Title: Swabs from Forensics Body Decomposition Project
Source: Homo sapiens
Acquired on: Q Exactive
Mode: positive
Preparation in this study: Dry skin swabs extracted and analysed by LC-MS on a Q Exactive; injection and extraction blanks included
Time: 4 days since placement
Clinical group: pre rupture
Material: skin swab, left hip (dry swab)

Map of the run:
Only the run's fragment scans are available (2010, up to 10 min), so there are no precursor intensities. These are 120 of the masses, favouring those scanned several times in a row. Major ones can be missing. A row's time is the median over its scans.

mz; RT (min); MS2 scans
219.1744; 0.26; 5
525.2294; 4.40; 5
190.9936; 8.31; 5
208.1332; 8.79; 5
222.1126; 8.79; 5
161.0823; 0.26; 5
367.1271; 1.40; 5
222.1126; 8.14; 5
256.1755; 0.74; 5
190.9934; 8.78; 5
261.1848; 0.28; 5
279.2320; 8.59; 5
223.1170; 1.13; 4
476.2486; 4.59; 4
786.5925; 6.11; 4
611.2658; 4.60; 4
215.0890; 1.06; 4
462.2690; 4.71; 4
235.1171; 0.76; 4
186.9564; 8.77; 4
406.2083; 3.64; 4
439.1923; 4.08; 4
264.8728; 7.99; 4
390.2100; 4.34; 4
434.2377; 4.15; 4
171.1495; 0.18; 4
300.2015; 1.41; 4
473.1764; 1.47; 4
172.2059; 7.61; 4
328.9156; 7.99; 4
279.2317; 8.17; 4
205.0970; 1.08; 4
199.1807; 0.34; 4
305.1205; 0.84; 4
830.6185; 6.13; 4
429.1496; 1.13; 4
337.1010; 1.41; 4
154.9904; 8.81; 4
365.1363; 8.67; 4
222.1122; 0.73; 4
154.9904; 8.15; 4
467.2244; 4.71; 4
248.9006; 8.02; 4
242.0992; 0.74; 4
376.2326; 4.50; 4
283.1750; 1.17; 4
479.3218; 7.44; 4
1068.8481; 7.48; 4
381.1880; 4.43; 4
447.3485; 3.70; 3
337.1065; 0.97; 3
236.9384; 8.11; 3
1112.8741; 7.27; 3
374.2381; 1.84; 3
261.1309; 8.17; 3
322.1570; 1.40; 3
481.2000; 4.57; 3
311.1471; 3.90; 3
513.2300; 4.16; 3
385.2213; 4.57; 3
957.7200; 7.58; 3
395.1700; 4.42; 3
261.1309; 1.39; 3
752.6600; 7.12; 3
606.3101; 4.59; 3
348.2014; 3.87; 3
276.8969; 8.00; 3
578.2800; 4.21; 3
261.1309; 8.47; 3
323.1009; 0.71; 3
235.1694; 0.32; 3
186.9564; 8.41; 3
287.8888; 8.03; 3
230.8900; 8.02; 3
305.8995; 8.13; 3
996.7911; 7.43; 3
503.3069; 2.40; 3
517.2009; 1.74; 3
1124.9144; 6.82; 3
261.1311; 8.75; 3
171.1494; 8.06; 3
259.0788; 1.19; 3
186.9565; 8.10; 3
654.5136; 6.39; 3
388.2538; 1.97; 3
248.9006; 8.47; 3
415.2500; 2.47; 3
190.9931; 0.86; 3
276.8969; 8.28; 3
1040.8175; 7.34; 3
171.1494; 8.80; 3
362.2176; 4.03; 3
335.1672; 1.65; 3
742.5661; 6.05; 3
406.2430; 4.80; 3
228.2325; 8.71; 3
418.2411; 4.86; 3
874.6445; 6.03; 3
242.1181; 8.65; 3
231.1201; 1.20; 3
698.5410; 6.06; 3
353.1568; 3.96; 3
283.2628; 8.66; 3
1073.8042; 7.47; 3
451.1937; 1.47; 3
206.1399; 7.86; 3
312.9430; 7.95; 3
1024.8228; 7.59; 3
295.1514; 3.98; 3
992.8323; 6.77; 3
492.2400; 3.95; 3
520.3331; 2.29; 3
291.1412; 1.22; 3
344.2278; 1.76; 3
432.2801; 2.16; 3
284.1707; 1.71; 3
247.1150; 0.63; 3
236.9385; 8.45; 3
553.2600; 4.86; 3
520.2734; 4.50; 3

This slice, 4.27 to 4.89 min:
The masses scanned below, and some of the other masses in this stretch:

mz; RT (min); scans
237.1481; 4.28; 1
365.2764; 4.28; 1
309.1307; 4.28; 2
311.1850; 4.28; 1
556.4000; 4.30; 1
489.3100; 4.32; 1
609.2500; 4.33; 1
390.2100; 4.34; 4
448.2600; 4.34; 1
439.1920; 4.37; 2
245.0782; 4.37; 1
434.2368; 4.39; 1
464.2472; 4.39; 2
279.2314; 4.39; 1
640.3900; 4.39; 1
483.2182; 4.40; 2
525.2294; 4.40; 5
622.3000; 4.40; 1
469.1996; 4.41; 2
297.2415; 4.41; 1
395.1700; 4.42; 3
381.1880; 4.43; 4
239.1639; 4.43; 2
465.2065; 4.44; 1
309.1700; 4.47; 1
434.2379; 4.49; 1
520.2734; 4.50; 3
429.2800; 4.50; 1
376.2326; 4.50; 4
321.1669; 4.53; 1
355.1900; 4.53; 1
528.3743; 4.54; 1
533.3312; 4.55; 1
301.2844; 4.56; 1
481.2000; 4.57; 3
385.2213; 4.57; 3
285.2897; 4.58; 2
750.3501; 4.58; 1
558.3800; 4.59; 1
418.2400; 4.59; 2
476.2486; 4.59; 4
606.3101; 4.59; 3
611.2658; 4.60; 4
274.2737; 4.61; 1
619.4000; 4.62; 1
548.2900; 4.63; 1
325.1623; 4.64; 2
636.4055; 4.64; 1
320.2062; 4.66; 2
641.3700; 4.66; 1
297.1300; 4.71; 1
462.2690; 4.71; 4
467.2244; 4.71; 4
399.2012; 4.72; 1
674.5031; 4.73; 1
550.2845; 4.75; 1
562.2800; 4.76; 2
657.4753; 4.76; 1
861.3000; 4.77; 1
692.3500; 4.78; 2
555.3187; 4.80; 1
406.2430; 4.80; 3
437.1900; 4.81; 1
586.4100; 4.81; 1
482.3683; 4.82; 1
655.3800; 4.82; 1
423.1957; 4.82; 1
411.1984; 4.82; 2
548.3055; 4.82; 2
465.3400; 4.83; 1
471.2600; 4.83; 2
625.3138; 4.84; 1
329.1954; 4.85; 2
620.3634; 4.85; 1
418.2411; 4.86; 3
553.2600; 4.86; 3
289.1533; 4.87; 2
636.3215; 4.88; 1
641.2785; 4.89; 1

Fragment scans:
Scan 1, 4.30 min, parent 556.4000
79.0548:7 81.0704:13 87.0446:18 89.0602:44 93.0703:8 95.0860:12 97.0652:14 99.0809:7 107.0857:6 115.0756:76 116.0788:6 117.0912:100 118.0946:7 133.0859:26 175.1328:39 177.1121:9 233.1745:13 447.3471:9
By mass alone: 107.0857 C8H11+, 95.0860 C7H11+, 93.0703 C7H9+, 89.0602 C4H9O2+, 87.0446 C4H7O2+, 81.0704 C6H9+, 79.0548 C6H7+. Commonly read as 89.0602 (polyethylene glycol unit), though other structures fit.

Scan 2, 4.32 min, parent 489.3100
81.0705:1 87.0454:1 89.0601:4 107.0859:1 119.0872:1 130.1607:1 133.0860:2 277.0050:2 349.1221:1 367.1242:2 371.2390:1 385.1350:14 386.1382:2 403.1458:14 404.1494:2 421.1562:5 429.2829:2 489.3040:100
By mass alone: 107.0859 C8H11+, 89.0601 C4H9O2+, 81.0705 C6H9+. Commonly read as 89.0601 (polyethylene glycol unit), though other structures fit.

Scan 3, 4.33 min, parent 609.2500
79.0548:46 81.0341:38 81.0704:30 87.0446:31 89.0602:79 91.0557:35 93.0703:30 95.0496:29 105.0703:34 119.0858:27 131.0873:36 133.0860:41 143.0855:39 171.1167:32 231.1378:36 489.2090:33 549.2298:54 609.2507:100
Best ion formula, uncertain: C28H42NaO13+.
Peak formulas, by exact mass:
  79.0548: C6H7+
  81.0341: C5H5O+
  81.0704: C6H9+
  87.0446: C4H7O2+
  89.0602: C4H9O2+
  93.0703: C7H9+
  95.0496: C6H7O+
  105.0703: C8H9+
  119.0858: C9H11+
  143.0855: C11H11+
  171.1167: C13H15+
  231.1378: C15H19O2+
  489.2090: C24H34NaO9+ (loss of C4H8O4)
  549.2298: C26H38NaO11+ (loss of C2H4O2)
  609.2507: C28H42NaO13+ precursor

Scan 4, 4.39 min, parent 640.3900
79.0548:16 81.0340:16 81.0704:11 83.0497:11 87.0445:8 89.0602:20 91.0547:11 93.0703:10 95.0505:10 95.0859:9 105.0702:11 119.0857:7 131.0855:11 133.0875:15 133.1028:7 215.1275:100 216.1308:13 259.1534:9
By mass alone: 131.0855 C10H11+, 119.0857 C9H11+, 105.0702 C8H9+, 95.0859 C7H11+, 93.0703 C7H9+, 91.0547 C7H7+, 89.0602 C4H9O2+, 87.0445 C4H7O2+, 83.0497 C5H7O+, 81.0704 C6H9+, 81.0340 C5H5O+, 79.0548 C6H7+. Commonly read as 89.0602 (polyethylene glycol unit), though other structures fit.

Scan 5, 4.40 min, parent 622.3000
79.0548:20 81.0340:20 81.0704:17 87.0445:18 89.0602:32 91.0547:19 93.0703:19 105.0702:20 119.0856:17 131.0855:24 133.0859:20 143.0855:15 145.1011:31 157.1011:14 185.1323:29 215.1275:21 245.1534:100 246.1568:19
Ranked ion formulas (unconfirmed): C35H44NO9+ 0.16. By mass alone: 157.1011 C12H13+, 145.1011 C11H13+, 143.0855 C11H11+, 131.0855 C10H11+, 119.0856 C9H11+, 105.0702 C8H9+, 93.0703 C7H9+, 91.0547 C7H7+, 89.0602 C4H9O2+, 87.0445 C4H7O2+, 81.0704 C6H9+, 81.0340 C5H5O+, 79.0548 C6H7+. Commonly read as 91.0547 (benzyl or tropylium), 89.0602 (polyethylene glycol unit), though other structures fit.

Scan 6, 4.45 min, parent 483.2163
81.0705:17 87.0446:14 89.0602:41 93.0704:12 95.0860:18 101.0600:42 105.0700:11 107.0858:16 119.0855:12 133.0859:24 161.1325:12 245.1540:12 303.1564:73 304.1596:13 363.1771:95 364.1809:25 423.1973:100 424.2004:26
Likely formula C22H36O10 ([M+Na]+, ion C22H36NaO10+).
Peak formulas, by exact mass:
  81.0705: C6H9+
  87.0446: C4H7O2+
  89.0602: C4H9O2+
  93.0704: C7H9+
  95.0860: C7H11+
  101.0600: C5H9O2+
  105.0700: C8H9+
  107.0858: C8H11+
  119.0855: C9H11+
  161.1325: C12H17+
  245.1540: C16H21O2+
  303.1564: C16H24NaO4+ (loss of C6H12O6)
  363.1771: C18H28NaO6+ (loss of C4H8O4)
  423.1973: C20H32NaO8+ (loss of C2H4O2)

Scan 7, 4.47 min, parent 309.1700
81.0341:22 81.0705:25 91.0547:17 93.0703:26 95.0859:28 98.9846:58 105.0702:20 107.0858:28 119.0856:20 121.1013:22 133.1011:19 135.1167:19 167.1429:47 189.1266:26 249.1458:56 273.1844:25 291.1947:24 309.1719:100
By mass alone: 135.1167 C10H15+, 121.1013 C9H13+, 119.0856 C9H11+, 107.0858 C8H11+, 105.0702 C8H9+, 95.0859 C7H11+, 93.0703 C7H9+, 91.0547 C7H7+, 81.0705 C6H9+, 81.0341 C5H5O+. Commonly read as 91.0547 (benzyl or tropylium), though other structures fit.

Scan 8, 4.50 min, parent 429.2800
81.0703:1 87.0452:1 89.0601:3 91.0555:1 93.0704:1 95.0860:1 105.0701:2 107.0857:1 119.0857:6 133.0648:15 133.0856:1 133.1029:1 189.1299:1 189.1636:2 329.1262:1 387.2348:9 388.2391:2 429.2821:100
Precursor loses C3H6 to 387.2348. By mass alone: 119.0857 C9H11+, 107.0857 C8H11+, 105.0701 C8H9+, 95.0860 C7H11+, 93.0704 C7H9+, 89.0601 C4H9O2+, 87.0452 C4H7O2+, 81.0703 C6H9+. Commonly read as 89.0601 (polyethylene glycol unit), though other structures fit.

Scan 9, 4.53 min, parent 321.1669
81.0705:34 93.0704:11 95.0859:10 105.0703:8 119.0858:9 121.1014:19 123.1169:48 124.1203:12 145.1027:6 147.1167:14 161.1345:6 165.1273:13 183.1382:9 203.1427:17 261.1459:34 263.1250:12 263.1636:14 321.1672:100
Best ion formula, uncertain: C16H26NaO5+.
Peak formulas, by exact mass:
  81.0705: C6H9+
  93.0704: C7H9+
  95.0859: C7H11+
  105.0703: C8H9+
  119.0858: C9H11+
  121.1014: C9H13+
  123.1169: C9H15+ (loss of C7H11NaO5)
  147.1167: C11H15+ (loss of C5H11NaO5)
  165.1273: C11H17O+ (loss of C5H9NaO4)
  183.1382: C11H19O2+ (loss of C5H7NaO3)
  203.1427: C14H19O+
  261.1459: C14H22NaO3+ (loss of C2H4O2)
  263.1250: C13H20NaO4+ (loss of C3H6O)
  321.1672: C16H26NaO5+ precursor
Chance of each structure for C16H26O5 [M+Na]+:
  Artemether, COC1OC2OC3(C)CCC4C(C)CCC(C1C)C24OO3: 0.24
  something else: 0.76

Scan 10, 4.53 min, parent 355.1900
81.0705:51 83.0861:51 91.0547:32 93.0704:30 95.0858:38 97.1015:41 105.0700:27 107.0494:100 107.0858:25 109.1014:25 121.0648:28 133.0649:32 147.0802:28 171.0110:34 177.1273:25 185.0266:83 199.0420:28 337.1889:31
By mass alone: 109.1014 C8H13+, 107.0858 C8H11+, 105.0700 C8H9+, 97.1015 C7H13+, 95.0858 C7H11+, 93.0704 C7H9+, 91.0547 C7H7+, 83.0861 C6H11+, 81.0705 C6H9+. Commonly read as 91.0547 (benzyl or tropylium), though other structures fit.

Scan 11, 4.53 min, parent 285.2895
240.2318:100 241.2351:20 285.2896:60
[M+H]+ of C17H36N2O; probably N-[3-(Dimethylamino)propyl]dodecanamide, CCCCCCCCCCCC(=O)NCCCN(C)C or a near isomer.
Peak formulas, by exact mass:
  240.2318: C15H30NO+ (loss of C2H7N)
  285.2896: C17H37N2O+ precursor

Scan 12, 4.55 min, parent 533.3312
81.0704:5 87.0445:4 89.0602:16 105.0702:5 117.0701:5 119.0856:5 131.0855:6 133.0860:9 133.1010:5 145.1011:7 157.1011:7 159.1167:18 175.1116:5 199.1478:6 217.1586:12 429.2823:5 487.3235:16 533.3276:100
By mass alone: 159.1167 C12H15+, 157.1011 C12H13+, 145.1011 C11H13+, 131.0855 C10H11+, 119.0856 C9H11+, 117.0701 C9H9+, 105.0702 C8H9+, 89.0602 C4H9O2+, 87.0445 C4H7O2+, 81.0704 C6H9+. Commonly read as 89.0602 (polyethylene glycol unit), though other structures fit.

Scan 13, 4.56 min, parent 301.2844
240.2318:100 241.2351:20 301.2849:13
[M+H]+ of C17H36N2O2; probably lauramidopropyl dimethylamine oxide, CCCCCCCCCCCC(=O)NCCC[N+](C)(C)[O-] or a near isomer. Likely class: Fatty Acyls.
Peak formulas, by exact mass:
  240.2318: C15H30NO+ (loss of C2H7NO)
  301.2849: C17H37N2O2+ precursor

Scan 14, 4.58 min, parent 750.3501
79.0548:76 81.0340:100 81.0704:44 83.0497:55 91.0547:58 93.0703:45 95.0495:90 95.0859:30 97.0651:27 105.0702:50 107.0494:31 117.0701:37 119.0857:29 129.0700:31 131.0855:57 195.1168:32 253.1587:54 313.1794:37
Best ion formula, uncertain: C34H56NO17+.
Peak formulas, by exact mass:
  79.0548: C6H7+
  81.0340: C5H5O+
  81.0704: C6H9+
  83.0497: C5H7O+
  91.0547: C7H7+
  93.0703: C7H9+
  95.0495: C6H7O+
  95.0859: C7H11+
  97.0651: C6H9O+
  105.0702: C8H9+
  107.0494: C7H7O+
  117.0701: C9H9+
  119.0857: C9H11+
  129.0700: C10H9+
  131.0855: C10H11+
  195.1168: C15H15+
  253.1587: C18H21O+
  313.1794: C20H25O3+

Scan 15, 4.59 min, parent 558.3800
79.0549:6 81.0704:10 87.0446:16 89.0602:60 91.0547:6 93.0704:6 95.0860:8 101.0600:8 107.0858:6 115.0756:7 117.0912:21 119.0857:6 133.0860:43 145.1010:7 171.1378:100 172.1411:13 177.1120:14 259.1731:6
Tentatively CCCCCCCC(=O)OCCOCCOCCOCCOCCOCCOCCOCCOCCO (C26H52O11, [M+NH4]+).
Peak formulas, by exact mass:
  79.0549: C6H7+
  81.0704: C6H9+
  87.0446: C4H7O2+
  89.0602: C4H9O2+
  91.0547: C7H7+
  93.0704: C7H9+
  95.0860: C7H11+
  101.0600: C5H9O2+
  107.0858: C8H11+
  115.0756: C6H11O2+
  117.0912: C6H13O2+
  119.0857: C9H11+
  145.1010: C11H13+
  171.1378: C10H19O2+
Chance of each structure for C26H52O11 [M+NH4]+:
  CCCCCCCC(=O)OCCOCCOCCOCCOCCOCCOCCOCCOCCO: 0.54
  CCCCC(CC)C(=O)OCCOCCOCCOCCOCCOCCOCCOCCOCCO: 0.04
  something else: 0.42

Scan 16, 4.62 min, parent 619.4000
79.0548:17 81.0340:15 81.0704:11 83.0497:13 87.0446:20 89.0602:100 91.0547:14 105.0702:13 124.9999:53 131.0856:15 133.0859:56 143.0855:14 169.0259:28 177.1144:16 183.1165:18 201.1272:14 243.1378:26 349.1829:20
By mass alone: 143.0855 C11H11+, 131.0856 C10H11+, 105.0702 C8H9+, 91.0547 C7H7+, 89.0602 C4H9O2+, 87.0446 C4H7O2+, 83.0497 C5H7O+, 81.0704 C6H9+, 81.0340 C5H5O+, 79.0548 C6H7+. Commonly read as 89.0602 (polyethylene glycol unit), though other structures fit.

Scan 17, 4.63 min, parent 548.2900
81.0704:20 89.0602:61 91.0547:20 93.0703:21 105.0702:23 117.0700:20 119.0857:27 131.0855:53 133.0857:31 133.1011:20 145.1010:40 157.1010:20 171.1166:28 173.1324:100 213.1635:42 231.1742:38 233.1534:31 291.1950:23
Ranked ion formulas (unconfirmed): C26H46NO9S+ 0.15; C22H46NO14+ 0.09. By mass alone: 173.1324 C13H17+, 171.1166 C13H15+, 157.1010 C12H13+, 145.1010 C11H13+, 131.0855 C10H11+, 119.0857 C9H11+, 117.0700 C9H9+, 105.0702 C8H9+, 93.0703 C7H9+, 91.0547 C7H7+, 89.0602 C4H9O2+, 81.0704 C6H9+. Commonly read as 91.0547 (benzyl or tropylium), 89.0602 (polyethylene glycol unit), though other structures fit.

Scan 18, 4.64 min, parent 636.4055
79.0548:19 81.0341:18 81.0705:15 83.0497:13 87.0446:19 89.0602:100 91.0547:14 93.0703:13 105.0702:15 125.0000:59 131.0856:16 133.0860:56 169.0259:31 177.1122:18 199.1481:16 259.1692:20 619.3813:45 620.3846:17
Precursor loses NH3 to 619.3813. By mass alone: 131.0856 C10H11+, 105.0702 C8H9+, 93.0703 C7H9+, 91.0547 C7H7+, 89.0602 C4H9O2+, 87.0446 C4H7O2+, 83.0497 C5H7O+, 81.0705 C6H9+, 81.0341 C5H5O+, 79.0548 C6H7+. Commonly read as 89.0602 (polyethylene glycol unit), though other structures fit.

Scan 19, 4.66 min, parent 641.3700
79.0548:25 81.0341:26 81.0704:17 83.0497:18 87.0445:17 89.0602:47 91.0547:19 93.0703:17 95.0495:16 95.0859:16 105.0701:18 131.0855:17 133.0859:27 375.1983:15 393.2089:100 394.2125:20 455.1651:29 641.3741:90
Ranked ion formulas (unconfirmed): C37H53O9+ 0.27. By mass alone: 131.0855 C10H11+, 105.0701 C8H9+, 95.0859 C7H11+, 93.0703 C7H9+, 91.0547 C7H7+, 89.0602 C4H9O2+, 87.0445 C4H7O2+, 83.0497 C5H7O+, 81.0704 C6H9+, 81.0341 C5H5O+, 79.0548 C6H7+. Commonly read as 91.0547 (benzyl or tropylium), 89.0602 (polyethylene glycol unit), though other structures fit.

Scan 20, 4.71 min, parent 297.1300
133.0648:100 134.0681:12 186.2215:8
No confident match or formula.

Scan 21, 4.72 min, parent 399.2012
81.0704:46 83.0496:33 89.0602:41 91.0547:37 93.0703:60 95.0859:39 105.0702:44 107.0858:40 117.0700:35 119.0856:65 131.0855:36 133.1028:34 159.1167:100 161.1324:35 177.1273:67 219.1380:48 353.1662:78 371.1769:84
Precursor loses C6H12O6 to 219.1380. By mass alone: 161.1324 C12H17+, 159.1167 C12H15+, 131.0855 C10H11+, 119.0856 C9H11+, 117.0700 C9H9+, 107.0858 C8H11+, 105.0702 C8H9+, 95.0859 C7H11+, 93.0703 C7H9+, 91.0547 C7H7+, 89.0602 C4H9O2+, 83.0496 C5H7O+, 81.0704 C6H9+. Commonly read as 91.0547 (benzyl or tropylium), 89.0602 (polyethylene glycol unit), though other structures fit.

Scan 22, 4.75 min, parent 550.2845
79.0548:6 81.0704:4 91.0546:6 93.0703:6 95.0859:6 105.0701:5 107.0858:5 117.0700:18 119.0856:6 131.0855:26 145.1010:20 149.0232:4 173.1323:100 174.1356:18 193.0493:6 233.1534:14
Likely formula C25H40O12 ([M+NH4]+, ion C25H44NO12+). This scan alone may not settle the call.
Peak formulas, by exact mass:
  79.0548: C6H7+
  81.0704: C6H9+
  91.0546: C7H7+
  93.0703: C7H9+
  95.0859: C7H11+
  105.0701: C8H9+
  107.0858: C8H11+
  117.0700: C9H9+
  119.0856: C9H11+
  131.0855: C10H11+
  145.1010: C11H13+
  149.0232: C8H5O3+
  173.1323: C13H17+
  193.0493: C10H9O4+
  233.1534: C15H21O2+

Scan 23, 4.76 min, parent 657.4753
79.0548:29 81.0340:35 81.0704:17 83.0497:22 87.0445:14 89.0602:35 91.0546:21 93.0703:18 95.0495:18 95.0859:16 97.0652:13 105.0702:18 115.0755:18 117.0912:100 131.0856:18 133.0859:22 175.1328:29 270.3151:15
Tentatively PPG (11), CC(O)COC(C)COC(C)COC(C)COC(C)COC(C)COC(C)COC(C)COC(C)COC(C)COC(C)CO (C33H68O12, [M+H]+). This scan alone may not settle the call.
Peak formulas, by exact mass:
  79.0548: C6H7+
  81.0340: C5H5O+
  81.0704: C6H9+
  83.0497: C5H7O+
  87.0445: C4H7O2+
  89.0602: C4H9O2+
  91.0546: C7H7+
  93.0703: C7H9+
  95.0495: C6H7O+
  95.0859: C7H11+
  97.0652: C6H9O+
  105.0702: C8H9+
  115.0755: C6H11O2+
  117.0912: C6H13O2+
  131.0856: C10H11+
  175.1328: C9H19O3+
Chance of each structure for C33H68O12 [M+H]+:
  PPG (11), CC(O)COC(C)COC(C)COC(C)COC(C)COC(C)COC(C)COC(C)COC(C)COC(C)COC(C)CO: 0.68
  something else: 0.32

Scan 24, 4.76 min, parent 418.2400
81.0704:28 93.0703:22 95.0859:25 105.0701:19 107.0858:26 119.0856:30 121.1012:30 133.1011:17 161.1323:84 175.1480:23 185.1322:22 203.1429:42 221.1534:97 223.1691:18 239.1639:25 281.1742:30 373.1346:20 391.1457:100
Likely formula C20H32O8 ([M+NH4]+, ion C20H36NO8+).
Peak formulas, by exact mass:
  81.0704: C6H9+
  93.0703: C7H9+
  95.0859: C7H11+
  105.0701: C8H9+
  107.0858: C8H11+
  119.0856: C9H11+
  121.1012: C9H13+
  161.1323: C12H17+
  175.1480: C13H19+
  185.1322: C14H17+
  203.1429: C14H19O+
  221.1534: C14H21O2+ (loss of C6H15NO6)
  223.1691: C14H23O2+ (loss of C6H13NO6)
  239.1639: C14H23O3+ (loss of C6H13NO5)
  281.1742: C16H25O4+ (loss of C4H11NO4)

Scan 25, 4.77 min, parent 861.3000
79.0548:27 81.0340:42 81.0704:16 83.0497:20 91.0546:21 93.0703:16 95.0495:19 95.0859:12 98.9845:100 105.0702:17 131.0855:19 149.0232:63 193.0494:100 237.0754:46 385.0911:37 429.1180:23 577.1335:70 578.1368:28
By mass alone: 131.0855 C10H11+, 105.0702 C8H9+, 95.0859 C7H11+, 93.0703 C7H9+, 91.0546 C7H7+, 83.0497 C5H7O+, 81.0704 C6H9+, 81.0340 C5H5O+, 79.0548 C6H7+. Commonly read as 91.0546 (benzyl or tropylium), though other structures fit.

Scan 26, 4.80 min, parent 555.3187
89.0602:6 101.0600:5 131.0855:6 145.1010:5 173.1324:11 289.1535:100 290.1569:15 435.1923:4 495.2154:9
By mass alone: 173.1324 C13H17+, 145.1010 C11H13+, 131.0855 C10H11+, 89.0602 C4H9O2+.

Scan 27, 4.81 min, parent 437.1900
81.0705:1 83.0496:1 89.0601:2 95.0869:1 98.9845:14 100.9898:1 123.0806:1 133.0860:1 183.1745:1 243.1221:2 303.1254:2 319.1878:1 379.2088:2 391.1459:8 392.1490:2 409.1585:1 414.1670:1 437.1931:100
Precursor loses C2H4 to 409.1585. By mass alone: 89.0601 C4H9O2+, 83.0496 C5H7O+, 81.0705 C6H9+.

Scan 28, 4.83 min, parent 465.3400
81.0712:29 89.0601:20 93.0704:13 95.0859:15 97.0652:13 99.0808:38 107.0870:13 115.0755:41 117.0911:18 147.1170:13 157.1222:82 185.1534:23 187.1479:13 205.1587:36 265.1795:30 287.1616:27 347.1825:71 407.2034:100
Best ion formula, uncertain: C24H49O8+. This ion alone may not settle the call.
Peak formulas, by exact mass:
  89.0601: C4H9O2+
  93.0704: C7H9+
  95.0859: C7H11+
  97.0652: C6H9O+
  99.0808: C6H11O+
  115.0755: C6H11O2+
  117.0911: C6H13O2+
  147.1170: C11H15+
  157.1222: C9H17O2+
  185.1534: C11H21O2+
  187.1479: C14H19+
  205.1587: C14H21O+

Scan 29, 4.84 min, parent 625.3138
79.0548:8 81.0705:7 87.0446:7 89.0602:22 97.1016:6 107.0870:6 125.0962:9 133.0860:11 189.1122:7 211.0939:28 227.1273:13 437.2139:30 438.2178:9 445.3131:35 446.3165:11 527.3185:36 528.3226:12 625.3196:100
By mass alone: 97.1016 C7H13+, 89.0602 C4H9O2+, 87.0446 C4H7O2+, 81.0705 C6H9+, 79.0548 C6H7+. Commonly read as 89.0602 (polyethylene glycol unit), though other structures fit.

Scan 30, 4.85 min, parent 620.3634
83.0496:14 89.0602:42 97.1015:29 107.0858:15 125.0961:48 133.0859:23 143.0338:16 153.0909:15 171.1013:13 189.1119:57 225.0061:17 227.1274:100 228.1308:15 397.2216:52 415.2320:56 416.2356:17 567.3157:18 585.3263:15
Best ion formula, uncertain: C30H54NO12+.
Peak formulas, by exact mass:
  83.0496: C5H7O+
  89.0602: C4H9O2+
  97.1015: C7H13+
  107.0858: C8H11+
  125.0961: C8H13O+
  143.0338: C6H7O4+
  153.0909: C9H13O2+
  171.1013: C9H15O3+
  189.1119: C9H17O4+
  227.1274: C12H19O4+
  397.2216: C21H33O7+
  415.2320: C21H35O8+
  567.3157: C30H47O10+ (loss of 2 H2O + NH3)
  585.3263: C30H49O11+ (loss of H2O + NH3)

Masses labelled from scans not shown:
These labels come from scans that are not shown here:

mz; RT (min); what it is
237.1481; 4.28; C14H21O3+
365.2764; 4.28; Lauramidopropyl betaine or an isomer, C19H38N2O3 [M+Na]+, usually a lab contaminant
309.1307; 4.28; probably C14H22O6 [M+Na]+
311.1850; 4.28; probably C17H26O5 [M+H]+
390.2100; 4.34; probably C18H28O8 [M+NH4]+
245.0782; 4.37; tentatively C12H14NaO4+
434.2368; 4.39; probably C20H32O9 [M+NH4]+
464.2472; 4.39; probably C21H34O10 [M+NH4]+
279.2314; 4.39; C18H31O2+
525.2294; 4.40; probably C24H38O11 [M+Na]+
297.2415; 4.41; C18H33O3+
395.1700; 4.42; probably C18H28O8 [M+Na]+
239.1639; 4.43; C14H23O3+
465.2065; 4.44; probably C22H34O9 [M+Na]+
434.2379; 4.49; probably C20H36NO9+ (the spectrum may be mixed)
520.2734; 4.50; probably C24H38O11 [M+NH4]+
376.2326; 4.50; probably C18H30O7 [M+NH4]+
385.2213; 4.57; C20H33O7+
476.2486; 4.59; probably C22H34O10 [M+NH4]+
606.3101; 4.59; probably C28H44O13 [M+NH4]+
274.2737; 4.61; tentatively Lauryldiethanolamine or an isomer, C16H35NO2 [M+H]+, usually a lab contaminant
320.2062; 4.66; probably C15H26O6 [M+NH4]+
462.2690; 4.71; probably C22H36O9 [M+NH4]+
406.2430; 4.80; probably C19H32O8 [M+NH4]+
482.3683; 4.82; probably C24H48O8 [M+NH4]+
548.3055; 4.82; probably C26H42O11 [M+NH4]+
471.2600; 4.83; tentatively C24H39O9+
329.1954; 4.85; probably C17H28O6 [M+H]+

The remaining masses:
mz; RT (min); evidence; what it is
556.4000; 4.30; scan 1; no label
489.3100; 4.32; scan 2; no label
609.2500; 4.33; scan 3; tentatively C28H42NaO13+
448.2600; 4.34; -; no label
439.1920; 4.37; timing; probably [M+Na]+ of the molecule that gives 434.2368 (C20H32O9)
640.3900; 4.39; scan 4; no label
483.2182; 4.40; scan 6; probably C22H36O10 [M+Na]+
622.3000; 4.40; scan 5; no label
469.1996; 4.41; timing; probably [M+Na]+ of the molecule that gives 464.2472 (C21H34O10)
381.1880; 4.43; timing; probably [M+Na]+ of the molecule that gives 376.2326 (C18H30O7)
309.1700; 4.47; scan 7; no label
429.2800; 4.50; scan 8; no label
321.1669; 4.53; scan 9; tentatively C16H26NaO5+
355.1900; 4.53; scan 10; no label
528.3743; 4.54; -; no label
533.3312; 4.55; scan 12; no label
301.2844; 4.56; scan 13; likely lauramidopropyl dimethylamine oxide or an isomer, C17H36N2O2 [M+H]+, usually a lab contaminant
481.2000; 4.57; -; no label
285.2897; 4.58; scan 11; likely N-[3-(Dimethylamino)propyl]dodecanamide or an isomer, C17H36N2O [M+H]+, usually a lab contaminant
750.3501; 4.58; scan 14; tentatively C34H56NO17+
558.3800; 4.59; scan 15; tentatively CCCCCCCC(=O)OCCOCCOCCOCCOCCOCCOCCOCCOCCO, C26H52O11 [M+NH4]+, usually a lab contaminant
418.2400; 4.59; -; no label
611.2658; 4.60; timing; probably [M+Na]+ of the molecule that gives 606.3101 (C28H44O13)
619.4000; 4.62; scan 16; no label
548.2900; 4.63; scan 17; no label
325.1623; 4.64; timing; probably [M+Na]+ of the molecule that gives 320.2062 (C15H26O6)
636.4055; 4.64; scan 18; no label
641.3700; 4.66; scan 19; no label
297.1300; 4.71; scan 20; no label
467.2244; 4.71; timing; probably [M+Na]+ of the molecule that gives 462.2690 (C22H36O9)
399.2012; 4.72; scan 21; no label
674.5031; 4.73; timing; probably [M+NH4]+ of the molecule that gives 657.4753 (tentatively PPG (11)), usually a lab contaminant
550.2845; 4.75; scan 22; probably C25H40O12 [M+NH4]+
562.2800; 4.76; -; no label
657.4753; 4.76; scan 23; tentatively PPG (11), C33H68O12 [M+H]+, usually a lab contaminant
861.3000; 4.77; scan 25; no label
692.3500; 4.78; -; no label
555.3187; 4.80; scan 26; no label
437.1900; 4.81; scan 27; no label
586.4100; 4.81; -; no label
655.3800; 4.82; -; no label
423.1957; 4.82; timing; probably [M+Na]+ of the molecule that gives 418.2411 (C20H32O8)
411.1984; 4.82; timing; probably [M+Na]+ of the molecule that gives 406.2430 (C19H32O8)
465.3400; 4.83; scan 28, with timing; probably [M+H]+ of the molecule that gives 482.3683 (C24H48O8)
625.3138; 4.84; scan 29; no label
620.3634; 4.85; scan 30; tentatively C30H54NO12+
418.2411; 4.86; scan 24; probably C20H32O8 [M+NH4]+
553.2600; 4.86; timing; probably [M+Na]+ of the molecule that gives 548.3055 (C26H42O11)
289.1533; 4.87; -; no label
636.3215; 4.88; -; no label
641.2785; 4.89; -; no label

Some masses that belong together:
- At 4.39 min, 2 masses probably come from one molecule, C20H32O9: 434.2368 [M+NH4]+ and 439.1920 [M+Na]+.
- At 4.39 min, 2 masses probably come from one molecule, C21H34O10: 464.2472 [M+NH4]+ and 469.1996 [M+Na]+.
- At 4.50 min, 2 masses probably come from one molecule, C18H30O7: 376.2326 [M+NH4]+ and 381.1880 [M+Na]+.
- At 4.59 min, 2 masses probably come from one molecule, C28H44O13: 606.3101 [M+NH4]+ and 611.2658 [M+Na]+.
- At 4.66 min, 2 masses probably come from one molecule, C15H26O6: 320.2062 [M+NH4]+ and 325.1623 [M+Na]+.
- At 4.71 min, 2 masses probably come from one molecule, C22H36O9: 462.2690 [M+NH4]+ and 467.2244 [M+Na]+.
- At 4.76 min, 2 masses probably come from one molecule, tentatively PPG (11) (C33H68O12), usually a lab contaminant: 657.4753 [M+H]+ and 674.5031 [M+NH4]+.
- At 4.80 min, 2 masses probably come from one molecule, C19H32O8: 406.2430 [M+NH4]+ and 411.1984 [M+Na]+.
- At 4.82 min, 2 masses probably come from one molecule, C24H48O8: 482.3683 [M+NH4]+ and 465.3400 [M+H]+.
- At 4.82 min, 2 masses probably come from one molecule, C26H42O11: 548.3055 [M+NH4]+ and 553.2600 [M+Na]+.
- At 4.86 min, 2 masses probably come from one molecule, C20H32O8: 418.2411 [M+NH4]+ and 423.1957 [M+Na]+.